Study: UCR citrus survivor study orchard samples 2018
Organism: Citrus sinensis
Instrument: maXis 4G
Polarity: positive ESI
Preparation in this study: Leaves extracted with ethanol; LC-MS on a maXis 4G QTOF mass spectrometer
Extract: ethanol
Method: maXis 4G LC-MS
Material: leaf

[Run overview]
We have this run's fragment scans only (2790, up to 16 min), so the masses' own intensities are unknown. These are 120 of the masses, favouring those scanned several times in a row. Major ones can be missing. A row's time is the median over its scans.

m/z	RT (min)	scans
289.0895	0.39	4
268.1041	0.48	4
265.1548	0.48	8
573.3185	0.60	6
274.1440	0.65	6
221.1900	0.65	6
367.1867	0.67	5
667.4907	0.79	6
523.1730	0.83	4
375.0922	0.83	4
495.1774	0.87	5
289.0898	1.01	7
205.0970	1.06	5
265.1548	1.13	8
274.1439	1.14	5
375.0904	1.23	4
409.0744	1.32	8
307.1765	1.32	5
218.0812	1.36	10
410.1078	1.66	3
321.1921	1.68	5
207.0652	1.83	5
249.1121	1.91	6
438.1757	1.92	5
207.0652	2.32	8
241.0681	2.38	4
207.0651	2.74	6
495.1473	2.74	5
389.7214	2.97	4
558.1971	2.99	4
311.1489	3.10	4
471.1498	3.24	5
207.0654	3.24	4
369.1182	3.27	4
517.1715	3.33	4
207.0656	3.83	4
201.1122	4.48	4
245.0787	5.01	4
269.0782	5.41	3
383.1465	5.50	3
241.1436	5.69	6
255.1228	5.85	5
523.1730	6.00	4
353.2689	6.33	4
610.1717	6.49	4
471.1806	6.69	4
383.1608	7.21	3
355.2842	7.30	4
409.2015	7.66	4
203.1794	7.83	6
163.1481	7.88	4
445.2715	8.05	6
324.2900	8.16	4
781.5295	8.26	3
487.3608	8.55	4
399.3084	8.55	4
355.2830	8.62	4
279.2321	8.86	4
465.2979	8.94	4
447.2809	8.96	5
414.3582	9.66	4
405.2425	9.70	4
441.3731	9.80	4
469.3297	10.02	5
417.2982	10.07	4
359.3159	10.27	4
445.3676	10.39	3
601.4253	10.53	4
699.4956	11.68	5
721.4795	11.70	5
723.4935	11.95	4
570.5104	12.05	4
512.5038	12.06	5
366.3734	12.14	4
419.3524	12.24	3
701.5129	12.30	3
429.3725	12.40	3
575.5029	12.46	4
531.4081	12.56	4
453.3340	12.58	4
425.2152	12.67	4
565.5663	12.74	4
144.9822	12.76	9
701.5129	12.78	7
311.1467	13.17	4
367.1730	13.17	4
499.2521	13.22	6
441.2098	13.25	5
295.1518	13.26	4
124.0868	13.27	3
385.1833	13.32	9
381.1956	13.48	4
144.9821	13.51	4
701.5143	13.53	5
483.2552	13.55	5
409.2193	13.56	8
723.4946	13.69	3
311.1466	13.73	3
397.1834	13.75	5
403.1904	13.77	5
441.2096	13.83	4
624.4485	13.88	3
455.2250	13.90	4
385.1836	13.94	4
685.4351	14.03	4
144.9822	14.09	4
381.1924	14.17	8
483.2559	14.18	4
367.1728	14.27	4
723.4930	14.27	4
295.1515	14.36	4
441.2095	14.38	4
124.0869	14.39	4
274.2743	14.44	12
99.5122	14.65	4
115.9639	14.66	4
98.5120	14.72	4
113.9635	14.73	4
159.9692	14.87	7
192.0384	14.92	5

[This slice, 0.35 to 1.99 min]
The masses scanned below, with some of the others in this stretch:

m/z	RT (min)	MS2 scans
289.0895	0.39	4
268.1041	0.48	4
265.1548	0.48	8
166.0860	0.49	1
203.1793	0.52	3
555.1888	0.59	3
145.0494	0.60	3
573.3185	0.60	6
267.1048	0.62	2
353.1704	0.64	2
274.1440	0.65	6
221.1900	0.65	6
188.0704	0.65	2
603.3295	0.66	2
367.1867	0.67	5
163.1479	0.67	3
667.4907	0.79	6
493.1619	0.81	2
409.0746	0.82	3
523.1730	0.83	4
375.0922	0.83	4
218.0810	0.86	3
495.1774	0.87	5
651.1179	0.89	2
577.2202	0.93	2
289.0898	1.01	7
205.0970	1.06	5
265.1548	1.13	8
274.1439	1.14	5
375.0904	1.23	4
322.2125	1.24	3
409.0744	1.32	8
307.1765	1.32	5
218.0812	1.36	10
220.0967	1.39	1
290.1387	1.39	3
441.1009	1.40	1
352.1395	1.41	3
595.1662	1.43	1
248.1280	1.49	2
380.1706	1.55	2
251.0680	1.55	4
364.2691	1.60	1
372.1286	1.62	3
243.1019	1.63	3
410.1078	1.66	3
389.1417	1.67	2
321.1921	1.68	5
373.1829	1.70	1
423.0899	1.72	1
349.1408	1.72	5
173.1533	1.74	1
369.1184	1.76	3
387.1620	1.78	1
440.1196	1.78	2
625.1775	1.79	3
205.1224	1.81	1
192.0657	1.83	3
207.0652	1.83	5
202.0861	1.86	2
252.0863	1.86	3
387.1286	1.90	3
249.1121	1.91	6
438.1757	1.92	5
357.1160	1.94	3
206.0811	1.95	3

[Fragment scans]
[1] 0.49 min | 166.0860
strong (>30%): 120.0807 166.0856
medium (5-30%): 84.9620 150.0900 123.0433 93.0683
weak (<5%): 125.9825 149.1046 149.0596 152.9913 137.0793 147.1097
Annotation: Likely formula C9H11NO2 ([M+H]+, ion C9H12NO2+).
Peak formulas, by exact mass: 120.0807 C8H10N+; 123.0433 C7H7O2+; 149.0596 C9H9O2+; 166.0856 C9H12NO2+ (precursor)
Ranked candidates: Cinnamic acid, O=C(O)C=Cc1ccccc1 as [M+NH4]+ (0.10); Phenylalanine, NC(Cc1ccccc1)C(=O)O as [M+H]+ (0.07); other (0.83)

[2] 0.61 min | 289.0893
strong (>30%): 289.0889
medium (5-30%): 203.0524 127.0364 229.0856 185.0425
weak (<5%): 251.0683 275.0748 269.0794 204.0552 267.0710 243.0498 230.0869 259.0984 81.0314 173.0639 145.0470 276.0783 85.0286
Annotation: Likely formula C10H18O8 ([M+Na]+, ion C10H18NaO8+).
Peak formulas, by exact mass: 81.0314 C3H6NaO+; 85.0286 C4H5O2+; 127.0364 C4H8NaO3+; 145.0470 C4H10NaO4+; 185.0425 C6H10NaO5+; 203.0524 C6H12NaO6+; 289.0889 C10H18NaO8+ (precursor)
Ranked candidates for C10H18O8 [M+Na]+: CC(C)(OC1OC(CO)C(O)C(O)C1O)C(=O)O (0.50); other (0.50)

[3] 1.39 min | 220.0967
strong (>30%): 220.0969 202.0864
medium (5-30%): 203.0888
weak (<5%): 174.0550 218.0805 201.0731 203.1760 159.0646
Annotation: Ion formula C12H14NO3+; adduct and structure open. A better scan would help confirm this.
Peak formulas, by exact mass: 174.0550 C10H8NO2+; 202.0864 C12H12NO2+; 220.0969 C12H14NO3+ (precursor)

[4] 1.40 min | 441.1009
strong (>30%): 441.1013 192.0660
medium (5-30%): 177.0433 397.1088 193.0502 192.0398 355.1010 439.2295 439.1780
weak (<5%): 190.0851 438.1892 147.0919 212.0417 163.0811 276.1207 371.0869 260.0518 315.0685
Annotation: Ion formula C17H22NaO12+; adduct and structure open. A better scan would help confirm this.

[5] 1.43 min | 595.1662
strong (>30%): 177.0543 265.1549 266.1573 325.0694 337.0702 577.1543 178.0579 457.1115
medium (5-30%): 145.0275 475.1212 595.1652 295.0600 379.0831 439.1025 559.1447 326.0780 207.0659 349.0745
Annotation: Ion formula C27H31O15+; adduct and structure open.
Peak formulas, by exact mass: 145.0275 C9H5O2+; 177.0543 C10H9O3+; 207.0659 C11H11O4+; 295.0600 C17H11O5+; 325.0694 C18H13O6+; 326.0780 C18H14O6+•; 337.0702 C19H13O6+; 457.1115 C23H21O10+; 559.1447 C27H27O13+; 577.1543 C27H29O14+; 595.1652 C27H31O15+ (precursor)

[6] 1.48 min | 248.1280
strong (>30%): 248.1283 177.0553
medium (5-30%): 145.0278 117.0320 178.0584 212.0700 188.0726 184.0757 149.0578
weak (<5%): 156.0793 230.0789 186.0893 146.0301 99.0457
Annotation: Likely formula C14H17NO3 ([M+H]+, ion C14H18NO3+). A better scan would help confirm this.
Peak formulas, by exact mass: 145.0278 C9H5O2+; 177.0553 C10H9O3+; 184.0757 C12H10NO+; 248.1283 C14H18NO3+ (precursor)
Ranked candidates for C14H17NO3 [M+H]+: COc1cc(C=CC(=O)N2CCCC2)ccc1O (0.08); COc1ccc(C=CC(=O)N2CCCC2)cc1O (0.03); other (0.89)

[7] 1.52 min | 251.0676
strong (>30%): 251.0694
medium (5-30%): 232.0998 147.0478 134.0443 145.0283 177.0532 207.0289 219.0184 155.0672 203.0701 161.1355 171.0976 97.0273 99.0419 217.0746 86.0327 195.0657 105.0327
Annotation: Unknown.

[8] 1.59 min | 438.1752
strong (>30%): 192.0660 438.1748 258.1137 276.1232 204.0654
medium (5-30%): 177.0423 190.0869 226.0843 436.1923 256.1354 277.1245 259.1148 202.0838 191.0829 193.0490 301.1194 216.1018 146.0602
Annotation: Likely formula C21H27NO9 ([M+H]+, ion C21H28NO9+).
Peak formulas, by exact mass: 146.0602 C9H8NO+; 177.0423 C9H7NO3+•; 190.0869 C11H12NO2+; 192.0660 C10H10NO3+; 193.0490 C10H9O4+; 204.0654 C11H10NO3+; 216.1018 C13H14NO2+; 226.0843 C11H14O5+•; 276.1232 C15H18NO4+; 438.1748 C21H28NO9+ (precursor)

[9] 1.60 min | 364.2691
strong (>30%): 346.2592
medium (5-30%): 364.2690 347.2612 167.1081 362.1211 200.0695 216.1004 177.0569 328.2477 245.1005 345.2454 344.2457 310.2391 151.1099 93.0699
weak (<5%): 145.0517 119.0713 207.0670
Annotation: Likely formula C18H37NO6 ([M+H]+, ion C18H38NO6+). A better scan would help confirm this.
Peak formulas, by exact mass: 93.0699 C7H9+; 328.2477 C18H34NO4+; 346.2592 C18H36NO5+; 364.2690 C18H38NO6+ (precursor)

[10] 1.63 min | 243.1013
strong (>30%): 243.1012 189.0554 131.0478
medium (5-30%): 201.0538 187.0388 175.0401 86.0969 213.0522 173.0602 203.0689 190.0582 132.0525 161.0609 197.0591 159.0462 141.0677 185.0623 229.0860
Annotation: Losses from the precursor: C3H6 to 201.0538, C4H8 to 187.0388.

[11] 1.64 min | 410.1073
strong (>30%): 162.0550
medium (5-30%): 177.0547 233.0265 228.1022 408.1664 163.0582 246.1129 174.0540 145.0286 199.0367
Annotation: Likely formula C18H19NO10 ([M+H]+, ion C18H20NO10+).
Peak formulas, by exact mass: 145.0286 C9H5O2+; 162.0550 C9H8NO2+; 174.0540 C10H8NO2+; 177.0547 C10H9O3+; 228.1022 C14H14NO2+; 246.1129 C14H16NO3+

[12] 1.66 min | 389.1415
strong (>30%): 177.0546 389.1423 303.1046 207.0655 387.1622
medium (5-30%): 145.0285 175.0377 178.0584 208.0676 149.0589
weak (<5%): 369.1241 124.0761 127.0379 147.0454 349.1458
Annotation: Ion formula probably C15H26NaO10+.
Peak formulas, by exact mass: 127.0379 C6H7O3+; 145.0285 C9H5O2+; 149.0589 C9H9O2+; 177.0546 C10H9O3+; 207.0655 C11H11O4+; 303.1046 C11H20NaO8+; 389.1423 C15H26NaO10+ (precursor)

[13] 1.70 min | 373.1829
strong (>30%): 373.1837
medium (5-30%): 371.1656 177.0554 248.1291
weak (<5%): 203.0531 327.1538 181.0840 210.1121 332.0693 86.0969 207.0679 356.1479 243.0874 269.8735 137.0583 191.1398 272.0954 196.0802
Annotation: Unknown.

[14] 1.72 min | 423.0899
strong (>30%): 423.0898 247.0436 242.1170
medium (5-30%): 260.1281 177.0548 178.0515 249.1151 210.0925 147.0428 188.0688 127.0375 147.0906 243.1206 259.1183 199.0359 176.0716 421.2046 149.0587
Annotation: Ion formula C17H20NaO11+; adduct and structure open. A better scan would help confirm this.

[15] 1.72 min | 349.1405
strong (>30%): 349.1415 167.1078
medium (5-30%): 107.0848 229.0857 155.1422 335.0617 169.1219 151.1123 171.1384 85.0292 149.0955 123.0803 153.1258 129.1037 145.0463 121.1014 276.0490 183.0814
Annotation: Low-mass fragments fit 169.1219 C10H17O2+, 149.0955 C10H13O+, 123.0803 C8H11O+, 121.1014 C9H13+.

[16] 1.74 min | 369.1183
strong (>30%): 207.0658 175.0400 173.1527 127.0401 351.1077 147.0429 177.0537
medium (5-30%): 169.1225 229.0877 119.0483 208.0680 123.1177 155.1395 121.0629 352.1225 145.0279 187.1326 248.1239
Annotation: Likely formula C17H20O9 ([M+H]+, ion C17H21O9+).
Peak formulas, by exact mass: 119.0483 C8H7O+; 145.0279 C9H5O2+; 147.0429 C9H7O2+; 169.1225 C10H17O2+; 177.0537 C10H9O3+; 207.0658 C11H11O4+; 351.1077 C17H19O8+

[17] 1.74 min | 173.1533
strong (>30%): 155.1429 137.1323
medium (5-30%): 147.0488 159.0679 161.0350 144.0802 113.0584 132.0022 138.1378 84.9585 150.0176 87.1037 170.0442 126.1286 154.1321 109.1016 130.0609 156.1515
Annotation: Likely formula C10H20O2 ([M+H]+, ion C10H21O2+).
Peak formulas, by exact mass: 109.1016 C8H13+; 137.1323 C10H17+; 155.1429 C10H19O+
Ranked candidates for C10H20O2 [M+H]+: Terpin, CC1(O)CCC(C(C)(C)O)CC1 (0.13); 2,5,5-triethyloxolan-3-ol, CCC1OC(CC)(CC)CC1O (0.03); other (0.84)

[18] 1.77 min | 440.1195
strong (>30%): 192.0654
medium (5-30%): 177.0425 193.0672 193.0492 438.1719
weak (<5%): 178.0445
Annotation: Likely formula C19H21NO11 ([M+H]+, ion C19H22NO11+).
Peak formulas, by exact mass: 177.0425 C9H7NO3+•; 192.0654 C10H10NO3+; 193.0492 C10H9O4+

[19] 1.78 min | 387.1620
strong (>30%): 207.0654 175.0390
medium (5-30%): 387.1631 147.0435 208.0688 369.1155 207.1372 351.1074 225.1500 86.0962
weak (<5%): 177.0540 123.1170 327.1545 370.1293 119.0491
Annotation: Low-mass fragments fit 86.0962 C5H12N+.

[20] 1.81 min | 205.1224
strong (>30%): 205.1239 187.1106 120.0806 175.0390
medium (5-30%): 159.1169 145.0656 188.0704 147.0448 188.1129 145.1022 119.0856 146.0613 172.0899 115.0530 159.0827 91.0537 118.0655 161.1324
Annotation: Losses from the precursor: H2O to 187.1106, CO2 to 161.1324, CH2O2 to 159.1169, C2H4O2 to 145.1022. Low-mass fragments fit 161.1324 C12H17+, 159.1169 C12H15+, 119.0856 C9H11+, 91.0537 C7H7+. Often a marker: 91.0537 (benzyl or tropylium); isomers are possible.

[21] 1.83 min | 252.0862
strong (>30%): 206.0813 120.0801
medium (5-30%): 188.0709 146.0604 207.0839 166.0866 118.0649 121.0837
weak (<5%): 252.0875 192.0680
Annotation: Likely n-carboxyacetyl-d-phenylalanine, O=C(O)CC(=O)NC(Cc1ccccc1)C(=O)O (C12H13NO5, [M+H]+). Likely class: Carboxylic acids and derivatives.
Peak formulas, by exact mass: 118.0649 C8H8N+; 120.0801 C8H10N+ phenylalanine immonium; 146.0604 C9H8NO+; 166.0866 C9H12NO2+ from *NC(Cc1ccccc1)C(=O)O; 188.0709 C11H10NO2+; 206.0813 C11H12NO3+; 252.0875 C12H14NO5+ (precursor)
Ranked candidates for C12H13NO5 [M+H]+: n-carboxyacetyl-d-phenylalanine, O=C(O)CC(=O)NC(Cc1ccccc1)C(=O)O (0.75); other (0.25)

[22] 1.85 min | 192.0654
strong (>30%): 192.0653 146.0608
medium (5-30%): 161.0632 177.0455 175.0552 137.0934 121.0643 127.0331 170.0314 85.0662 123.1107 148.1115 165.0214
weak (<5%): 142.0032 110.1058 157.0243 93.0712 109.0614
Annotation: Ion formula probably C10H10NO3+.

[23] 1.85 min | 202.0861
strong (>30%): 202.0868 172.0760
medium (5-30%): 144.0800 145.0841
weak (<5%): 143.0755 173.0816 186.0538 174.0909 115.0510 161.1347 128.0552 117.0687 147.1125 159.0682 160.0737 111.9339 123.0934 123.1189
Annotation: Ion formula probably C12H12NO2+. A better scan would help confirm this.
Peak formulas, by exact mass: 144.0800 C10H10N+; 172.0760 C11H10NO+; 174.0909 C11H12NO+; 186.0538 C11H8NO2+; 202.0868 C12H12NO2+ (precursor)

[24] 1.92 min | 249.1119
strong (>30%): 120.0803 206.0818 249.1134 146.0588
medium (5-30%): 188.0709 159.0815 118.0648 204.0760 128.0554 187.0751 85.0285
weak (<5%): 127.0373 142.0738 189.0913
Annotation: Low-mass fragments fit 120.0803 C8H10N+, 118.0648 C8H8N+, 85.0285 C4H5O2+. Often a marker: 120.0803 (phenylalanine immonium); isomers are possible.

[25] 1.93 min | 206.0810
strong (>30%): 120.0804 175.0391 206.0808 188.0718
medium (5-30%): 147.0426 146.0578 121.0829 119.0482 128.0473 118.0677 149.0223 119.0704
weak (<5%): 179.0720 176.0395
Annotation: Ion formula C11H12NO3+; adduct and structure open. A better scan would help confirm this.
Peak formulas, by exact mass: 119.0482 C8H7O+; 120.0804 C8H10N+; 149.0223 C8H5O3+; 175.0391 C10H7O3+; 206.0808 C11H12NO3+ (precursor)

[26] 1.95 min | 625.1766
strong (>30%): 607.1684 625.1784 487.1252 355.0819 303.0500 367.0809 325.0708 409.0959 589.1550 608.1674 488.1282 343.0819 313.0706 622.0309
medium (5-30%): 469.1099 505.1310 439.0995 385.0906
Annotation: Ion formula C28H33O16+; adduct and structure open.

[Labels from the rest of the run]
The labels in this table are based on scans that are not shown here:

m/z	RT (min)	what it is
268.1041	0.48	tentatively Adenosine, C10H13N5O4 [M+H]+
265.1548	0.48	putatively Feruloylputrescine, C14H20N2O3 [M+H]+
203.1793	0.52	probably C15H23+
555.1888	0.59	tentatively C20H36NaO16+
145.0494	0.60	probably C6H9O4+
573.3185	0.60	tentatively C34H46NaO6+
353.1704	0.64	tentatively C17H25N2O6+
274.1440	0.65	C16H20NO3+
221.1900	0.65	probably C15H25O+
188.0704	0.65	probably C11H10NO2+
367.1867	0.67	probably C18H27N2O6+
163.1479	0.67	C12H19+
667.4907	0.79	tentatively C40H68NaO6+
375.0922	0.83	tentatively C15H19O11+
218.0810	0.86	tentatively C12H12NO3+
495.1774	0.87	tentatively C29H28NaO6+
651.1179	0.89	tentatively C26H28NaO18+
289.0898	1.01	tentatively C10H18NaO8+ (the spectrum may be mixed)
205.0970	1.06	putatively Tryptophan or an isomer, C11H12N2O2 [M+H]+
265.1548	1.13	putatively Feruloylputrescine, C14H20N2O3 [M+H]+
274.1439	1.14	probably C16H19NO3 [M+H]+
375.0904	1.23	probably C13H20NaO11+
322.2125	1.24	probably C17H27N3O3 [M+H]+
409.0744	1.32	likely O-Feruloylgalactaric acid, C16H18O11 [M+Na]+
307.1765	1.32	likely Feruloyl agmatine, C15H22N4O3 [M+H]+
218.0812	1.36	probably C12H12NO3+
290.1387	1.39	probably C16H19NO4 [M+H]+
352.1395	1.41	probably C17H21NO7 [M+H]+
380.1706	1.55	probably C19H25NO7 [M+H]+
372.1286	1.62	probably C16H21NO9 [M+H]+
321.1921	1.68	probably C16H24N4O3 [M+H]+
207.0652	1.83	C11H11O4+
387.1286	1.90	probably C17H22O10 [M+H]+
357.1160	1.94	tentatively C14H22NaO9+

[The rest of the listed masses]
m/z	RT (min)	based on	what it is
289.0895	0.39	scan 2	probably C10H18O8 [M+Na]+
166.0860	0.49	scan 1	probably C9H11NO2 [M+H]+
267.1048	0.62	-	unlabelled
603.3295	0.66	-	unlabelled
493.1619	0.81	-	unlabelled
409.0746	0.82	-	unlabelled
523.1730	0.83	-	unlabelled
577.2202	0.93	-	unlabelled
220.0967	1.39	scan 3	probably C12H14NO3+
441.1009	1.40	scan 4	probably C17H22NaO12+
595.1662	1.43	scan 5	C27H31O15+
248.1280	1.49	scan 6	probably C14H17NO3 [M+H]+
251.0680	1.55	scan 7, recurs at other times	unlabelled (perhaps background, or a peak's tail)
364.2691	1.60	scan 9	probably C18H37NO6 [M+H]+
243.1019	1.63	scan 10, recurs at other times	unlabelled (perhaps background, or a peak's tail)
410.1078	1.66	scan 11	probably C18H19NO10 [M+H]+
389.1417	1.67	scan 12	tentatively C15H26NaO10+
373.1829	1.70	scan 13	unlabelled
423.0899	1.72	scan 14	probably C17H20NaO11+
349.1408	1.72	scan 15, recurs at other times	unlabelled (perhaps background, or a peak's tail)
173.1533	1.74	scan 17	probably C10H20O2 [M+H]+
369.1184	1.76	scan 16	probably C17H20O9 [M+H]+
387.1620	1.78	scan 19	unlabelled
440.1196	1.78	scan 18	probably C19H21NO11 [M+H]+
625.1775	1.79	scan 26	probably C28H33O16+
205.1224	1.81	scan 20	unlabelled
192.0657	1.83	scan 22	tentatively C10H10NO3+
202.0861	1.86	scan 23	tentatively C12H12NO2+
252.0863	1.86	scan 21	likely n-carboxyacetyl-d-phenylalanine, C12H13NO5 [M+H]+
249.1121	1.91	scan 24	unlabelled
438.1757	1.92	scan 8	probably C21H27NO9 [M+H]+
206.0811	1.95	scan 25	probably C11H12NO3+